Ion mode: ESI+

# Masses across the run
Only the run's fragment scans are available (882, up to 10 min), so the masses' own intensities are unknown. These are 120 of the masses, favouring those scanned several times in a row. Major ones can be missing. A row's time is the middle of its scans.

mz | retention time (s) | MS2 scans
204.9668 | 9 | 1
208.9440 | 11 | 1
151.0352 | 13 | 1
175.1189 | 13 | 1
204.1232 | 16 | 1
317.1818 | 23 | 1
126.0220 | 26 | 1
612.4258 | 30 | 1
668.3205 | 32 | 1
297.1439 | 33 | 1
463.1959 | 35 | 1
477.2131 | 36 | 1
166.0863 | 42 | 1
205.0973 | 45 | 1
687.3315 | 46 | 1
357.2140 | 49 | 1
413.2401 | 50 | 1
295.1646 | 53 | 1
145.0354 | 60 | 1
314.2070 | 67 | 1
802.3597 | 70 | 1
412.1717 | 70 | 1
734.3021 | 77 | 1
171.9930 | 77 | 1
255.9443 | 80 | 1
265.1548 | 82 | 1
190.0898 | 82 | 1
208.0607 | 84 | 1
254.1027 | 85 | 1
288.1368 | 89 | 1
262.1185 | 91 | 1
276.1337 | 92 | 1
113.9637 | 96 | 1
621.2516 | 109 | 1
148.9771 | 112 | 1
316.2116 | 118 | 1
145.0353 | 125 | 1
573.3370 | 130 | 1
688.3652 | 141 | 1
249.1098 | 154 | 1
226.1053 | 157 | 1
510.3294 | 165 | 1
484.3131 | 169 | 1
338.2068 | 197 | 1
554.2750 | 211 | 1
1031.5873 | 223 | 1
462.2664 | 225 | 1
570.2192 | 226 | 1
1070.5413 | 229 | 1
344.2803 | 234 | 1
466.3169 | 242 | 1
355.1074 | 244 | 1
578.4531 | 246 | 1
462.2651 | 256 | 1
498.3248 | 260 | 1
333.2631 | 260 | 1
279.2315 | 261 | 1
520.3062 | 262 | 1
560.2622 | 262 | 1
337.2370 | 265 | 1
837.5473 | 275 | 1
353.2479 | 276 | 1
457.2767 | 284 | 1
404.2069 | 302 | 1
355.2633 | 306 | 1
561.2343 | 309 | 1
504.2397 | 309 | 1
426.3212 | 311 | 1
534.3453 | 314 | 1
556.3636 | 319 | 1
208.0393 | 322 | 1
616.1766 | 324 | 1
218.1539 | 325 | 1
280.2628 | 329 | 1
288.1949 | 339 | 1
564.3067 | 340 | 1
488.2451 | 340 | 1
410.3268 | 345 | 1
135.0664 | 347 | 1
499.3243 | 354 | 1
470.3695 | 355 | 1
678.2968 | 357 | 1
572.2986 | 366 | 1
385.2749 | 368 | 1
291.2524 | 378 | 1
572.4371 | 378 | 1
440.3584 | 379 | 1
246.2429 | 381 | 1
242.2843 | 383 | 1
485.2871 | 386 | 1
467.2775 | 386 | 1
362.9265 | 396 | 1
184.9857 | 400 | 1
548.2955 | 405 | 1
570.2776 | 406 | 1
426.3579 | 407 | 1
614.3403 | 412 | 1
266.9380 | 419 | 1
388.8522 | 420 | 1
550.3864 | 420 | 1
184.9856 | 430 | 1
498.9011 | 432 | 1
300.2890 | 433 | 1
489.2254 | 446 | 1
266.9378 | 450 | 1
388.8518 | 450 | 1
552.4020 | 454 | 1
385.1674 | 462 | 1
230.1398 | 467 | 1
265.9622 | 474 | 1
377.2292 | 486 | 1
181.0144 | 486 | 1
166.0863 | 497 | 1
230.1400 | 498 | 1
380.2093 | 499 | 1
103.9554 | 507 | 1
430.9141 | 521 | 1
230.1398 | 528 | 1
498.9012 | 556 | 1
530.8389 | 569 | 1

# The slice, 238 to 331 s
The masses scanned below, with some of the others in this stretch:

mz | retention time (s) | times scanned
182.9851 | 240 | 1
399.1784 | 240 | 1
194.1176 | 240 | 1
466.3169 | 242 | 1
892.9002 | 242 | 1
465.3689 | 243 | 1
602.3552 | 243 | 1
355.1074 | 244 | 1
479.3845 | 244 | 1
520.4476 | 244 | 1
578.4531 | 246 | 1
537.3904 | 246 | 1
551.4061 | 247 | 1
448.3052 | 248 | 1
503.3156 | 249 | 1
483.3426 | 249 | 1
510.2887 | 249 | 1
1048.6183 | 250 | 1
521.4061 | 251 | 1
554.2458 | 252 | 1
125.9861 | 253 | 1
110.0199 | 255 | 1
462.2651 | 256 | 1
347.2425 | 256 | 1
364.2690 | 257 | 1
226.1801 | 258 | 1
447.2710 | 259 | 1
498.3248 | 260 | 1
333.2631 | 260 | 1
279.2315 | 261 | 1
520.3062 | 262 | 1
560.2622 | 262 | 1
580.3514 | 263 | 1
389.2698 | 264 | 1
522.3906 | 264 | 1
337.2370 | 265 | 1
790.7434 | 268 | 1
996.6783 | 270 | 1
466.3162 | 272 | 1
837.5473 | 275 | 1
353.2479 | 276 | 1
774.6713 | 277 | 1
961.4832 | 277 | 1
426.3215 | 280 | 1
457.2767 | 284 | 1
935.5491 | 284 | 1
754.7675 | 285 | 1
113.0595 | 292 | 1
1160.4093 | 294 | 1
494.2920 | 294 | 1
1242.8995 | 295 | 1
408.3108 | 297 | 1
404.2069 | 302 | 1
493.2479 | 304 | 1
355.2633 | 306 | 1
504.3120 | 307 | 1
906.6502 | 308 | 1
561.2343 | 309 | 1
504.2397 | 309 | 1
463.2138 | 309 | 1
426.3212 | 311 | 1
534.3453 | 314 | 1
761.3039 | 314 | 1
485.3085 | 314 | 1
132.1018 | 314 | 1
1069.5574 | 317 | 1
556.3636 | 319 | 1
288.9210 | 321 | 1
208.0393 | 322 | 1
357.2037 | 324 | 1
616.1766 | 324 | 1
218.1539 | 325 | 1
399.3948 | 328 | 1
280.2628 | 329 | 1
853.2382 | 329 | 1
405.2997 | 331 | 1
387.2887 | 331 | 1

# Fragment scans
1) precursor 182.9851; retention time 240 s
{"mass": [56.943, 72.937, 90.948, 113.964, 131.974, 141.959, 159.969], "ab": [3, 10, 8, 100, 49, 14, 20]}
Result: Reads as inorganic or metal-containing ion. Confidence 0.80.

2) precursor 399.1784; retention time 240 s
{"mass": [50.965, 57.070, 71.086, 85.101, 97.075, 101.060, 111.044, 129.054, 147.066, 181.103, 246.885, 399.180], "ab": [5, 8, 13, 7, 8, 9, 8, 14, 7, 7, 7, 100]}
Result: Tentative composition C21H28NaO6+. A better scan would help confirm this. Confidence 0.74.
Peak formulas, by exact mass:
  57.070: C4H9+
  71.086: C5H11+
  85.101: C6H13+
  101.060: C5H9O2+
  111.044: C6H7O2+
  129.054: C6H9O3+
  147.066: C6H11O4+
  399.180: C21H28NaO6+ precursor

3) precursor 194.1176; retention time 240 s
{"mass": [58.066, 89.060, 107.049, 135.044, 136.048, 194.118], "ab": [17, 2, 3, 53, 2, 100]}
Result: Tentatively (4-carboxyphenyl)methyl-trimethylazanium, C[N+](C)(C)Cc1ccc(C(=O)O)cc1 (C11H16NO2, [M]+). Confidence 0.58.
Peak formulas, by exact mass:
  58.066: C3H8N+
  107.049: C7H7O+ loss of C4H9NO
  135.044: C8H7O2+ loss of C3H9N
  194.118: C11H16NO2+ precursor
Possible structures for C11H16NO2 [M]+ (probability):
  (4-carboxyphenyl)methyl-trimethylazanium, C[N+](C)(C)Cc1ccc(C(=O)O)cc1, p=0.58
  (3-carboxyphenyl)methyl-trimethylazanium, C[N+](C)(C)Cc1cccc(C(=O)O)c1, p=0.06
  other, p=0.36

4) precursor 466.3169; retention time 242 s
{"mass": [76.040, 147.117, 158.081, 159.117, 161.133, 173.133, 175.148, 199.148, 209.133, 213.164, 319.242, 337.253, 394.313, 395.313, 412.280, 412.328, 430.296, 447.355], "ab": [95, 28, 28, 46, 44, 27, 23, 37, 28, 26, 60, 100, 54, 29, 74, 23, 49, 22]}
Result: Tentatively glycohyocholic acid, CC(CCC(=O)NCC(=O)O)C1CCC2C3C(O)C(O)C4CC(O)CCC4(C)C3CCC12C (C26H43NO6, [M+H]+). Confidence 0.66. Likely class: Steroids and steroid derivatives.
Peak formulas, by exact mass:
  76.040: C2H6NO2+
  147.117: C11H15+
  158.081: C7H12NO3+
  159.117: C12H15+
  161.133: C12H17+
  173.133: C13H17+
  175.148: C13H19+
  199.148: C15H19+
  209.133: C16H17+
  213.164: C16H21+
  319.242: C24H31+
  337.253: C24H33O+
  430.296: C26H40NO4+ loss of 2 H2O
Possible structures for C26H43NO6 [M+H]+ (probability):
  glycohyocholic acid, CC(CCC(=O)NCC(=O)O)C1CCC2C3C(O)C(O)C4CC(O)CCC4(C)C3CCC12C, p=0.66
  other, p=0.34

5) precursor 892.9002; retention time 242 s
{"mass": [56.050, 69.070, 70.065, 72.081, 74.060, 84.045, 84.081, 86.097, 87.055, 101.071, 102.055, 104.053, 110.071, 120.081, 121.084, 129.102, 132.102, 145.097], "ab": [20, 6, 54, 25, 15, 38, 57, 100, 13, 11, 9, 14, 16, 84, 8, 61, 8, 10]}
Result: Low-mass fragments fit 145.097 C6H13N2O2+, 132.102 C6H14NO2+, 129.102 C6H13N2O+, 120.081 C8H10N+, 110.071 C5H8N3+, 102.055 C4H8NO2+, 101.071 C4H9N2O+, 87.055 C3H7N2O+, 86.097 C5H12N+, 84.081 C5H10N+, 84.045 C4H6NO+, 74.060 C3H8NO+, 72.081 C4H10N+, 70.065 C4H8N+, 69.070 C5H9+, 56.050 C3H6N+. Often a marker: 120.081 (phenylalanine immonium), 110.071 (histidine immonium), 86.097 (leucine or isoleucine immonium); isomers are possible. No confident formula. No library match.

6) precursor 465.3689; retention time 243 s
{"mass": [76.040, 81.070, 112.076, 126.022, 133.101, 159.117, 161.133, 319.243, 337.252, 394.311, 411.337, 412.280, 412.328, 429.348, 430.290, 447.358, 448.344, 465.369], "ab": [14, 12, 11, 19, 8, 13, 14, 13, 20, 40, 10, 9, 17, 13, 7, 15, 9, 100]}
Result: [M+H]+ of C27H48N2O4; probably 1,3-diaminopropane-CA, CC(CCC(=O)NCCCN)C1CCC2C3C(O)CC4CC(O)CCC4(C)C3CC(O)C12C or a near isomer. A better scan would help confirm this. Confidence 0.78.
Peak formulas, by exact mass:
  76.040: C2H6NO2+
  81.070: C6H9+
  112.076: C6H10NO+
  133.101: C10H13+
  159.117: C12H15+
  161.133: C12H17+
  319.243: C24H31+
  337.252: C24H33O+
  394.311: C27H40NO+
  411.337: C27H43N2O+ loss of 3 H2O
  429.348: C27H45N2O2+ loss of 2 H2O
  447.358: C27H47N2O3+ loss of H2O
  448.344: C27H46NO4+ loss of NH3
  465.369: C27H49N2O4+ precursor
Possible structures (probability):
  1,3-diaminopropane-CA, CC(CCC(=O)NCCCN)C1CCC2C3C(O)CC4CC(O)CCC4(C)C3CC(O)C12C as [M+H]+, p=0.09
  CC(CCC(=O)NCCCN)C1CCC2C3C(O)C(O)C4CC(O)CCC4(C)C3CCC12C as [M+H]+ (in silico), p=0.06
  CC(CCC(=O)NC1CC1)C1CCC2C3C(O)CC4CC(O)CCC4(C)C3CC(O)C12C as [M+NH4]+, p=0.04
  other, p=0.81

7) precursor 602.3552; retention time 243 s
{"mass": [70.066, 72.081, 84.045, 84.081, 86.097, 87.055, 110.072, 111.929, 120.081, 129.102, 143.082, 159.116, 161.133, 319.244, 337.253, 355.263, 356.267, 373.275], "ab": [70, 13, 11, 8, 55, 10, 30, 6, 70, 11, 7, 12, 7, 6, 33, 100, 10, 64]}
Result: Tentative composition C31H48N5O7+. Another ion of the same compound would help confirm this. Confidence 0.61.
Peak formulas, by exact mass:
  70.066: C4H8N+
  72.081: C4H10N+
  84.045: C4H6NO+
  84.081: C5H10N+
  86.097: C5H12N+
  87.055: C3H7N2O+
  110.072: C5H8N3+
  120.081: C8H10N+
  129.102: C6H13N2O+
  143.082: C6H11N2O2+
  161.133: C12H17+
  337.253: C24H33O+
  355.263: C24H35O2+
  373.275: C24H37O3+

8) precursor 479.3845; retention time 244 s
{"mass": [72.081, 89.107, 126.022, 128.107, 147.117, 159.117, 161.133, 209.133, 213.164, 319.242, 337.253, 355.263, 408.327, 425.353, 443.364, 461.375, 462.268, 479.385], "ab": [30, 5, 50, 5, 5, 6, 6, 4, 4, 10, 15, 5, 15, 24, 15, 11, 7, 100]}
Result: [M+H]+ of C28H50N2O4; probably Putrescine-CA, CC(CCC(=O)NCCCCN)C1CCC2C3C(O)CC4CC(O)CCC4(C)C3CC(O)C12C or a near isomer. Confidence 0.84.
Peak formulas, by exact mass:
  72.081: C4H10N+
  89.107: C4H13N2+
  128.107: C7H14NO+
  147.117: C11H15+
  159.117: C12H15+
  161.133: C12H17+
  209.133: C16H17+
  213.164: C16H21+
  408.327: C28H42NO+
  425.353: C28H45N2O+ loss of 3 H2O
  443.364: C28H47N2O2+ loss of 2 H2O
  461.375: C28H49N2O3+ loss of H2O
  479.385: C28H51N2O4+ precursor
Possible structures for C28H50N2O4 [M+H]+ (probability):
  Putrescine-CA, CC(CCC(=O)NCCCCN)C1CCC2C3C(O)CC4CC(O)CCC4(C)C3CC(O)C12C, p=0.15
  CC(CCC(=O)NCCCCN)C1CCC2C3C(O)C(O)C4CC(O)CCC4(C)C3CCC12C (in silico), p=0.07
  other, p=0.78

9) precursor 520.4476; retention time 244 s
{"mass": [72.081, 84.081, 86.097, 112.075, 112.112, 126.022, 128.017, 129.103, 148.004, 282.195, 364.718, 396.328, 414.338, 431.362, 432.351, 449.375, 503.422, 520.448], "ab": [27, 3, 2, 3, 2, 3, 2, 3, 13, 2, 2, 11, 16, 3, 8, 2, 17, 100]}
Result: Ion C31H58N3O3+, likely [M+H]+ of C31H57N3O3; structure open.

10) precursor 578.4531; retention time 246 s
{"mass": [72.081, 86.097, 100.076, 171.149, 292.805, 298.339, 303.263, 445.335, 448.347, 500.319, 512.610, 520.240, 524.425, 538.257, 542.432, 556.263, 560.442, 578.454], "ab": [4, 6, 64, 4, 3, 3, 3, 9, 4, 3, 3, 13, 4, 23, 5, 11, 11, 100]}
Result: Ion C33H60N3O5+, likely [M+H]+ of C33H59N3O5; structure open. A better scan would help confirm this. Confidence 0.93.
Peak formulas, by exact mass:
  72.081: C4H10N+
  86.097: C5H12N+
  100.076: C5H10NO+
  171.149: C9H19N2O+
  445.335: C31H43NO+•
  542.432: C33H56N3O3+ loss of 2 H2O
  560.442: C33H58N3O4+ loss of H2O
  578.454: C33H60N3O5+ precursor
Possible structures for C33H59N3O5 [M+H]+ (probability):
  N-acetyl-spermidine-CA, CC(=O)NCCCCNCCCNC(=O)CCC(C)C1CCC2C3C(O)CC4CC(O)CCC4(C)C3CC(O)C12C, p=0.10
  CC(=O)NCCCNCCCCNC(=O)CCC(C)C1CCC2C3C(O)CC4CC(O)CCC4(C)C3CC(O)C12C (in silico), p=0.08
  CC(=O)NCCCCNCCCNC(=O)CCC(C)C1CCC2C3C(O)C(O)C4CC(O)CCC4(C)C3CCC12C, p=0.08
  other, p=0.74

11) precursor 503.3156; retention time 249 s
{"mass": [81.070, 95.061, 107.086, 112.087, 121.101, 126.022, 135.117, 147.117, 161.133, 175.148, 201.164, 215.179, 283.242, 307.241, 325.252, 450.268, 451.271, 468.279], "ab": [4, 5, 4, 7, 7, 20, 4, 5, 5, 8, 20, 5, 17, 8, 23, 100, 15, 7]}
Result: Tentatively CC(CC(=O)NCCS(=O)(=O)O)C1CCC2C3C(O)CC4CC(O)CCC4(C)C3CCC12C (C25H43NO6S, [M+NH4]+). Confidence 0.59. Likely class: Steroids and steroid derivatives.
Peak formulas, by exact mass:
  95.061: C5H7N2+
  107.086: C8H11+
  121.101: C9H13+
  126.022: C2H8NO3S+
  135.117: C10H15+
  147.117: C11H15+
  161.133: C12H17+
  175.148: C13H19+
  201.164: C15H21+
  215.179: C16H23+
  325.252: C23H33O+
  450.268: C25H40NO4S+ loss of 2 H2O + NH3
  468.279: C25H42NO5S+ loss of H2O + NH3
Possible structures for C25H43NO6S [M+NH4]+ (probability):
  CC(CC(=O)NCCS(=O)(=O)O)C1CCC2C3C(O)CC4CC(O)CCC4(C)C3CCC12C, p=0.59
  CC(CC(=O)NCCS(=O)(=O)O)C1CCC2C1C(C)CC1C2C(O)CC2CC(O)CCC21C, p=0.08
  other, p=0.33

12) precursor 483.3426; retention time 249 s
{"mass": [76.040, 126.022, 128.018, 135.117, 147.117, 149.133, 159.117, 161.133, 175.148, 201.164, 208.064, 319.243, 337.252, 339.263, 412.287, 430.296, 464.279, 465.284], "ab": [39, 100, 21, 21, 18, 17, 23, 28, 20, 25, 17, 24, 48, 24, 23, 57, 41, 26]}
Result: Ion C26H47N2O6+, likely [M+NH4]+ of C26H43NO6; structure open. Confidence 0.91.
Peak formulas, by exact mass:
  76.040: C2H6NO2+
  135.117: C10H15+
  147.117: C11H15+
  149.133: C11H17+
  159.117: C12H15+
  161.133: C12H17+
  175.148: C13H19+
  201.164: C15H21+
  319.243: C24H31+
  337.252: C24H33O+
  430.296: C26H40NO4+ loss of 2 H2O + NH3
Possible structures for C26H43NO6 [M+NH4]+ (probability):
  glycohyocholic acid, CC(CCC(=O)NCC(=O)O)C1CCC2C3C(O)C(O)C4CC(O)CCC4(C)C3CCC12C, p=0.15
  CC(CCC(=O)NCC(=O)O)C1CCC2C3(O)CCC4CC(O)CCC4(C)C3CC(O)C12C, p=0.07
  glycocholic acid, CC(CCC(=O)NCC(=O)O)C1CCC2C3C(O)CC4CC(O)CCC4(C)C3CC(O)C12C, p=0.06
  CC(CCC(=O)NCC(=O)O)C1CCC2C3CC(O)C4CC(O)CCC4(C)C3CC(O)C12C, p=0.04
  other, p=0.68

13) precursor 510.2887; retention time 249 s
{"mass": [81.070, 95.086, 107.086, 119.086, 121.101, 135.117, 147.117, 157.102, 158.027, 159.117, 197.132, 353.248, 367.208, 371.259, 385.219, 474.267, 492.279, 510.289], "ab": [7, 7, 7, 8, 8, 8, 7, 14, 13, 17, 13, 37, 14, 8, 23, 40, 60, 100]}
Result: Tentative composition C27H44NO6S+. A better scan would help confirm this. Confidence 0.86.
Peak formulas, by exact mass:
  81.070: C6H9+
  95.086: C7H11+
  107.086: C8H11+
  119.086: C9H11+
  121.101: C9H13+
  135.117: C10H15+
  147.117: C11H15+
  157.102: C12H13+
  158.027: C6H8NO2S+
  159.117: C12H15+
  197.132: C15H17+
  353.248: C24H33O2+
  371.259: C24H35O3+
  385.219: C24H33O2S+
  474.267: C27H40NO4S+ loss of 2 H2O
  492.279: C27H42NO5S+ loss of H2O
  510.289: C27H44NO6S+ precursor

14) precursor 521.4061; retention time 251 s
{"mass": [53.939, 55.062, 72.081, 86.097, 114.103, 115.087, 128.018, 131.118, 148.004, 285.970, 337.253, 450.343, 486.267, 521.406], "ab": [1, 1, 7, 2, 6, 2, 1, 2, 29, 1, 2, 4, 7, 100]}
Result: Low-mass fragments fit 131.118 C6H15N2O+, 115.087 C5H11N2O+, 114.103 C5H12N3+, 86.097 C5H12N+, 72.081 C4H10N+. No confident formula. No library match.

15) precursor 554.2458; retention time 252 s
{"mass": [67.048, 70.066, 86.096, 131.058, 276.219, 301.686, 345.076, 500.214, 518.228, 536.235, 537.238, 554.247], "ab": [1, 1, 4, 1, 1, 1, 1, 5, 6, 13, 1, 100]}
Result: Tentative composition C27H37N3NaO8+. Another ion of the same compound would help confirm this. Confidence 0.51.
Peak formulas, by exact mass:
  70.066: C4H8N+
  86.096: C5H12N+
  131.058: C6H8N2Na+
  554.247: C27H37N3NaO8+ precursor

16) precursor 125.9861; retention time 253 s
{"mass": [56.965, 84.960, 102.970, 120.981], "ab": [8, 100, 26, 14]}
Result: Probably not a sample metabolite as such: calcium adduct ion, CaC3H4NO2+. Confidence 0.65.

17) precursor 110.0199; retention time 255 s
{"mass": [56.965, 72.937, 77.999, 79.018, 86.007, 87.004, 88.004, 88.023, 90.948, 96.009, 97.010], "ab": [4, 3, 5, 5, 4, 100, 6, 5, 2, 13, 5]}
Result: Reads as inorganic or metal-containing ion. A better scan would help confirm this. Confidence 0.90.

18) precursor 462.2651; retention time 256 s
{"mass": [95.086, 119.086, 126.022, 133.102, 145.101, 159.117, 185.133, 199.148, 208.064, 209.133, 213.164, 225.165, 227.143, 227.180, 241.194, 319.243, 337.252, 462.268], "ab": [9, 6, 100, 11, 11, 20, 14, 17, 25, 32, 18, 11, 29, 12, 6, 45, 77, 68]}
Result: Tentative composition C26H40NO4S+. Confidence 0.64.
Peak formulas, by exact mass:
  95.086: C7H11+
  119.086: C9H11+
  126.022: C2H8NO3S+
  133.102: C10H13+
  145.101: C11H13+
  159.117: C12H15+
  185.133: C14H17+
  199.148: C15H19+
  208.064: C7H14NO4S+
  209.133: C16H17+
  213.164: C16H21+
  227.143: C16H19O+
  227.180: C17H23+
  319.243: C24H31+
  337.252: C24H33O+
  462.268: C26H40NO4S+ precursor

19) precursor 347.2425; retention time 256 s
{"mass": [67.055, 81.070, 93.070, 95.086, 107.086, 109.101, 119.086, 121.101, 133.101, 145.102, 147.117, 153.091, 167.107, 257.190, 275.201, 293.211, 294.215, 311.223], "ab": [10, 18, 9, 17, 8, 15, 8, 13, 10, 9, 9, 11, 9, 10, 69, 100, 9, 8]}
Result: Ion C18H35O6+, likely [M+H]+ of C18H34O6; structure open. Confidence 1.00.
Peak formulas, by exact mass:
  67.055: C5H7+
  81.070: C6H9+
  93.070: C7H9+
  95.086: C7H11+
  107.086: C8H11+
  109.101: C8H13+
  119.086: C9H11+
  121.101: C9H13+
  133.101: C10H13+
  145.102: C11H13+
  147.117: C11H15+
  153.091: C9H13O2+
  167.107: C10H15O2+
  257.190: C18H25O+
  275.201: C18H27O2+
  293.211: C18H29O3+ loss of 3 H2O
  311.223: C18H31O4+ loss of 2 H2O

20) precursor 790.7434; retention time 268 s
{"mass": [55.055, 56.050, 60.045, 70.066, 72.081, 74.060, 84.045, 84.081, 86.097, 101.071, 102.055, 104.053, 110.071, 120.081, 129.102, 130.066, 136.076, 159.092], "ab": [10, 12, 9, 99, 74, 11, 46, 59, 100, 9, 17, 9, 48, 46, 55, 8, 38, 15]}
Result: Low-mass fragments fit 159.092 C10H11N2+, 136.076 C8H10NO+, 130.066 C9H8N+, 129.102 C6H13N2O+, 120.081 C8H10N+, 110.071 C5H8N3+, 102.055 C4H8NO2+, 101.071 C4H9N2O+, 86.097 C5H12N+, 84.081 C5H10N+, 84.045 C4H6NO+, 74.060 C3H8NO+, 72.081 C4H10N+, 70.066 C4H8N+, 60.045 C2H6NO+, 56.050 C3H6N+, 55.055 C4H7+. Often a marker: 136.076 (tyrosine immonium), 120.081 (phenylalanine immonium), 110.071 (histidine immonium); isomers are possible. No confident formula. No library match.

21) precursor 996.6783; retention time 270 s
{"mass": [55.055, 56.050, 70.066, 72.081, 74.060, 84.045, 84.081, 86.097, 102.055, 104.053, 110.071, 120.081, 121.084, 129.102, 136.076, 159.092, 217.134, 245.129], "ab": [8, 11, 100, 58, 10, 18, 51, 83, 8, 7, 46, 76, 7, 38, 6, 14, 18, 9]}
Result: Low-mass fragments fit 159.092 C10H11N2+, 136.076 C8H10NO+, 129.102 C6H13N2O+, 120.081 C8H10N+, 110.071 C5H8N3+, 102.055 C4H8NO2+, 86.097 C5H12N+, 84.081 C5H10N+, 84.045 C4H6NO+, 74.060 C3H8NO+, 72.081 C4H10N+, 70.066 C4H8N+, 56.050 C3H6N+, 55.055 C4H7+. Often a marker: 120.081 (phenylalanine immonium), 110.071 (histidine immonium), 86.097 (leucine or isoleucine immonium); isomers are possible. No confident formula. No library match.

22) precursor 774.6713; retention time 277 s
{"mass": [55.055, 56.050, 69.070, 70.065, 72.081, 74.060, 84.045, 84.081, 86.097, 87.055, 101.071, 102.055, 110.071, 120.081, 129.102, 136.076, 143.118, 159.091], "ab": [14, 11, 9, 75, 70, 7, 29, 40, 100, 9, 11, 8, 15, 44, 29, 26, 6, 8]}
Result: Low-mass fragments fit 159.091 C10H11N2+, 143.118 C7H15N2O+, 136.076 C8H10NO+, 129.102 C6H13N2O+, 120.081 C8H10N+, 110.071 C5H8N3+, 102.055 C4H8NO2+, 101.071 C4H9N2O+, 87.055 C3H7N2O+, 86.097 C5H12N+, 84.081 C5H10N+, 84.045 C4H6NO+, 74.060 C3H8NO+, 72.081 C4H10N+, 70.065 C4H8N+, 69.070 C5H9+, 56.050 C3H6N+, 55.055 C4H7+. Often a marker: 136.076 (tyrosine immonium), 120.081 (phenylalanine immonium), 86.097 (leucine or isoleucine immonium); isomers are possible. No confident formula. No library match.

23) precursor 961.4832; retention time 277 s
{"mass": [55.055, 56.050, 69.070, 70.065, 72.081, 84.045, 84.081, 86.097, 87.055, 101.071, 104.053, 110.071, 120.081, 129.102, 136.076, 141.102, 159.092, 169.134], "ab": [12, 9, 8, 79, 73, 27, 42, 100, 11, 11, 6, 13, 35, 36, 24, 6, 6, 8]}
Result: Low-mass fragments fit 169.134 C9H17N2O+, 159.092 C10H11N2+, 141.102 C7H13N2O+, 136.076 C8H10NO+, 129.102 C6H13N2O+, 120.081 C8H10N+, 110.071 C5H8N3+, 101.071 C4H9N2O+, 87.055 C3H7N2O+, 86.097 C5H12N+, 84.081 C5H10N+, 84.045 C4H6NO+, 72.081 C4H10N+, 70.065 C4H8N+, 69.070 C5H9+, 56.050 C3H6N+, 55.055 C4H7+. Often a marker: 136.076 (tyrosine immonium), 120.081 (phenylalanine immonium), 86.097 (leucine or isoleucine immonium); isomers are possible. No confident formula. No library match.

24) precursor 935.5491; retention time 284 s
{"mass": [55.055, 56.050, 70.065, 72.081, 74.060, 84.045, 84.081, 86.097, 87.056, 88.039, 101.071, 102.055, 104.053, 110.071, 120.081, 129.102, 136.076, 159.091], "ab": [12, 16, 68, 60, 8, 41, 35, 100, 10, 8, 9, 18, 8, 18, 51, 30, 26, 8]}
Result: Low-mass fragments fit 159.091 C10H11N2+, 136.076 C8H10NO+, 129.102 C6H13N2O+, 120.081 C8H10N+, 110.071 C5H8N3+, 102.055 C4H8NO2+, 101.071 C4H9N2O+, 88.039 C3H6NO2+, 87.056 C3H7N2O+, 86.097 C5H12N+, 84.081 C5H10N+, 84.045 C4H6NO+, 74.060 C3H8NO+, 72.081 C4H10N+, 70.065 C4H8N+, 56.050 C3H6N+, 55.055 C4H7+. Often a marker: 136.076 (tyrosine immonium), 120.081 (phenylalanine immonium), 110.071 (histidine immonium); isomers are possible. No confident formula. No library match.

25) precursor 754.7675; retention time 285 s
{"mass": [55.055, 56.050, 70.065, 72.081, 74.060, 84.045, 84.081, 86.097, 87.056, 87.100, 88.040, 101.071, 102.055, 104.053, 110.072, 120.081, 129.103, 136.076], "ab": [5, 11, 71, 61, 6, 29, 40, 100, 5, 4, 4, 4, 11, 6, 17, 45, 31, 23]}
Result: Low-mass fragments fit 136.076 C8H10NO+, 129.103 C6H13N2O+, 120.081 C8H10N+, 110.072 C5H8N3+, 102.055 C4H8NO2+, 86.097 C5H12N+, 84.081 C5H10N+, 84.045 C4H6NO+, 74.060 C3H8NO+, 72.081 C4H10N+, 70.065 C4H8N+, 56.050 C3H6N+. Often a marker: 136.076 (tyrosine immonium), 120.081 (phenylalanine immonium), 110.072 (histidine immonium); isomers are possible. Candidate ion formulas, none certain: C48H100NO4+, score 0.20. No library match.

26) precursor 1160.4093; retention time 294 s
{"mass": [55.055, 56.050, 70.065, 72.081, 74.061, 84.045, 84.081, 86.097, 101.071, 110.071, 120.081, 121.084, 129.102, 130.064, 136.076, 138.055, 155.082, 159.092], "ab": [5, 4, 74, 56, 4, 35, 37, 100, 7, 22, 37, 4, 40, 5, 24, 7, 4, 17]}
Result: Low-mass fragments fit 159.092 C10H11N2+, 138.055 C7H8NO2+, 136.076 C8H10NO+, 129.102 C6H13N2O+, 120.081 C8H10N+, 110.071 C5H8N3+, 101.071 C4H9N2O+, 86.097 C5H12N+, 84.081 C5H10N+, 84.045 C4H6NO+, 72.081 C4H10N+, 70.065 C4H8N+, 55.055 C4H7+. Often a marker: 159.092 (tryptophan immonium), 136.076 (tyrosine immonium), 120.081 (phenylalanine immonium); isomers are possible. No confident formula. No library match.

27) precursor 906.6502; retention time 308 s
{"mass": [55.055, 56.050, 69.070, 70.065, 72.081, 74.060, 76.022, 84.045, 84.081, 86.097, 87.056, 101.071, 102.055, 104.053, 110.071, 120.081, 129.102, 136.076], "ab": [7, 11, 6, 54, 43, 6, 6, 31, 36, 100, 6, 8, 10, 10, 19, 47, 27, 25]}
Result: Low-mass fragments fit 136.076 C8H10NO+, 129.102 C6H13N2O+, 120.081 C8H10N+, 110.071 C5H8N3+, 102.055 C4H8NO2+, 101.071 C4H9N2O+, 87.056 C3H7N2O+, 86.097 C5H12N+, 84.081 C5H10N+, 84.045 C4H6NO+, 74.060 C3H8NO+, 72.081 C4H10N+, 70.065 C4H8N+, 69.070 C5H9+, 56.050 C3H6N+, 55.055 C4H7+. Often a marker: 136.076 (tyrosine immonium), 120.081 (phenylalanine immonium), 110.071 (histidine immonium); isomers are possible. No confident formula. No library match.

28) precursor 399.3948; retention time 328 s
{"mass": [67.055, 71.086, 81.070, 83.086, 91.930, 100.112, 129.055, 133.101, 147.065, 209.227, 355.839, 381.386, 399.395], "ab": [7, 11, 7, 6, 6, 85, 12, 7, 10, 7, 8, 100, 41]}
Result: Tentatively N-(6-aminohexyl)-12-hydroxyoctadecanamide, CCCCCCC(O)CCCCCCCCCCC(=O)NCCCCCCN or a related isomer (C24H50N2O2, [M+H]+). Confidence 0.51.
Peak formulas, by exact mass:
  67.055: C5H7+
  71.086: C5H11+
  81.070: C6H9+
  83.086: C6H11+
  100.112: C6H14N+
  133.101: C10H13+
  209.227: C15H29+
  381.386: C24H49N2O+ loss of H2O
  399.395: C24H51N2O2+ precursor
Possible structures for C24H50N2O2 [M+H]+ (probability):
  N-(6-aminohexyl)-12-hydroxyoctadecanamide, CCCCCCC(O)CCCCCCCCCCC(=O)NCCCCCCN, p=0.42
  CCCCCCCCCCCCCCCC(O)CC(=O)NCCCCCCN (in silico), p=0.04
  other, p=0.54

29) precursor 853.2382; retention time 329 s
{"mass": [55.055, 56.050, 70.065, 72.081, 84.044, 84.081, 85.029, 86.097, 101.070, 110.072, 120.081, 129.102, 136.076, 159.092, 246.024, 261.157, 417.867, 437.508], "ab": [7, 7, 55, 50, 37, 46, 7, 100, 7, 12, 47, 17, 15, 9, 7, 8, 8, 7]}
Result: Low-mass fragments fit 159.092 C10H11N2+, 136.076 C8H10NO+, 129.102 C6H13N2O+, 120.081 C8H10N+, 110.072 C5H8N3+, 86.097 C5H12N+, 85.029 C4H5O2+, 84.081 C5H10N+, 84.044 C4H6NO+, 72.081 C4H10N+, 70.065 C4H8N+, 56.050 C3H6N+, 55.055 C4H7+. Often a marker: 120.081 (phenylalanine immonium), 86.097 (leucine or isoleucine immonium), 84.081 (lysine or pipecolate immonium); isomers are possible. No confident formula. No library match.

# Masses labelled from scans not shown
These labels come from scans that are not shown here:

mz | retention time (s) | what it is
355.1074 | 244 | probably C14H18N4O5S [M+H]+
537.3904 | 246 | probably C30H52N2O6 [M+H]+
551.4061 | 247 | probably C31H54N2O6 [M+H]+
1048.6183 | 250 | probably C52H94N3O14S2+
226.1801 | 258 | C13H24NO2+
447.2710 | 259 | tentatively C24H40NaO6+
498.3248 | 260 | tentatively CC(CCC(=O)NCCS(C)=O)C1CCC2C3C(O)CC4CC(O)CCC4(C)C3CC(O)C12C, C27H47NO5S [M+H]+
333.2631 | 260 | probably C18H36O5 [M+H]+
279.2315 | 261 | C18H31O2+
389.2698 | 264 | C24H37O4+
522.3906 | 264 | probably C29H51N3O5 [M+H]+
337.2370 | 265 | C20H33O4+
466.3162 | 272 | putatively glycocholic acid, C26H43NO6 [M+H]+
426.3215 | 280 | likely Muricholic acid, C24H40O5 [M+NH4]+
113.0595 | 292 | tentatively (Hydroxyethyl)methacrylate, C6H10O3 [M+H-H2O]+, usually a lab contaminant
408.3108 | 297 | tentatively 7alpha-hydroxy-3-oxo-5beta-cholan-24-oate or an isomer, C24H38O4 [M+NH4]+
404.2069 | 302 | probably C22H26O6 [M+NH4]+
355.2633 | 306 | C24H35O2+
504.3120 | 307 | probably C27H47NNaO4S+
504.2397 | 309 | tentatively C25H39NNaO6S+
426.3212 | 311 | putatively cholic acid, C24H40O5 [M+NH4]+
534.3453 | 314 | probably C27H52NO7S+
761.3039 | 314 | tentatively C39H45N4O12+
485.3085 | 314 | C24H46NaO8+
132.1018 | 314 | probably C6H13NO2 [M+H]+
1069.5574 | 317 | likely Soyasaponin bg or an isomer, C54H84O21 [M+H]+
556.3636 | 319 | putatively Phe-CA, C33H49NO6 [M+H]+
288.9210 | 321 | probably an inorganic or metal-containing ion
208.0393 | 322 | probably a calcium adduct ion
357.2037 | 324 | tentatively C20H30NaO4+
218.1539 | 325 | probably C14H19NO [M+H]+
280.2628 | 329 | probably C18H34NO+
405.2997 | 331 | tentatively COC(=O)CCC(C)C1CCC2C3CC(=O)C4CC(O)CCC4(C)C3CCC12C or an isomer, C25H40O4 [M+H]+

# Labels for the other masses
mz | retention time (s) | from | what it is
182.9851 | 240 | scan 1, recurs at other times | probably an inorganic or metal-containing ion (perhaps background, or a peak's tail)
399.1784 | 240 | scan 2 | tentatively C21H28NaO6+
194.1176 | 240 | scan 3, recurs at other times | tentatively (4-carboxyphenyl)methyl-trimethylazanium, C11H16NO2 [M]+, usually a lab contaminant (perhaps background, or a peak's tail)
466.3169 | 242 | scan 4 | tentatively glycohyocholic acid, C26H43NO6 [M+H]+
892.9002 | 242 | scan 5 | unknown
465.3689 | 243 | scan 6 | likely 1,3-diaminopropane-CA or an isomer, C27H48N2O4 [M+H]+
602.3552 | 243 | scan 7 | tentatively C31H48N5O7+
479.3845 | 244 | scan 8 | likely Putrescine-CA or an isomer, C28H50N2O4 [M+H]+
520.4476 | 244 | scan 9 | probably C31H57N3O3 [M+H]+
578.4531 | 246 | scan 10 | probably C33H59N3O5 [M+H]+
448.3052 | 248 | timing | probably [M+H-H2O]+ of the molecule that gives 483.3426 (C26H43NO6)
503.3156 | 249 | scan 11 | tentatively CC(CC(=O)NCCS(=O)(=O)O)C1CCC2C3C(O)CC4CC(O)CCC4(C)C3CCC12C, C25H43NO6S [M+NH4]+
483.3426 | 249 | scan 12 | probably C26H43NO6 [M+NH4]+
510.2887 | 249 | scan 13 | tentatively C27H44NO6S+
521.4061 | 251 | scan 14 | unknown
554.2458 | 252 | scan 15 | tentatively C27H37N3NaO8+
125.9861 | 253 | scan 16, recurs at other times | probably a calcium adduct ion (perhaps background, or a peak's tail)
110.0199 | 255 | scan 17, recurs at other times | probably an inorganic or metal-containing ion (perhaps background, or a peak's tail)
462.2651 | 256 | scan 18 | tentatively C26H40NO4S+
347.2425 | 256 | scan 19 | probably C18H34O6 [M+H]+
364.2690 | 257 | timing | probably [M+NH4]+ of the molecule that gives 347.2425 (C18H34O6)
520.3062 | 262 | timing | probably [M+Na]+ of the molecule that gives 498.3248 (C27H47NO5S)
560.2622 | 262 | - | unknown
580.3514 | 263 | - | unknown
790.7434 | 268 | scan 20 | unknown
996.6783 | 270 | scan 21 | unknown
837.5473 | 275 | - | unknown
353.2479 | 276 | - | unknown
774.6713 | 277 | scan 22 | unknown
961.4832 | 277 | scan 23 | unknown
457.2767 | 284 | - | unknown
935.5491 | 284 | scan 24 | unknown
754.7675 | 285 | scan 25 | unknown
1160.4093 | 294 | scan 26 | unknown
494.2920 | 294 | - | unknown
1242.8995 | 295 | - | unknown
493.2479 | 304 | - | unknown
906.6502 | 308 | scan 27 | unknown
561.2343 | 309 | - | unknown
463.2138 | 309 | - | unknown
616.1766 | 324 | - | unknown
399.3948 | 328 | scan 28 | tentatively N-(6-aminohexyl)-12-hydroxyoctadecanamide or an isomer, C24H50N2O2 [M+H]+, usually a lab contaminant
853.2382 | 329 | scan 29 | unknown
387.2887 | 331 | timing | probably [M+H-H2O]+ of the molecule that gives 405.2997 (C25H40O4)

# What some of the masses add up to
- At 249 s, 2 masses probably come from one molecule, C26H43NO6: 483.3426 [M+NH4]+ and 448.3052 [M+H-H2O]+.
- At 256 s, 2 masses probably come from one molecule, C18H34O6: 347.2425 [M+H]+ and 364.2690 [M+NH4]+.
- At 260 s, 2 masses probably come from one molecule, tentatively CC(CCC(=O)NCCS(C)=O)C1CCC2C3C(O)CC4CC(O)CCC4(C)C3CC(O)C12C (C27H47NO5S): 498.3248 [M+H]+ and 520.3062 [M+Na]+.
- At 331 s, 2 masses probably come from one molecule, tentatively COC(=O)CCC(C)C1CCC2C3CC(=O)C4CC(O)CCC4(C)C3CCC12C or an isomer (C25H40O4): 405.2997 [M+H]+ and 387.2887 [M+H-H2O]+.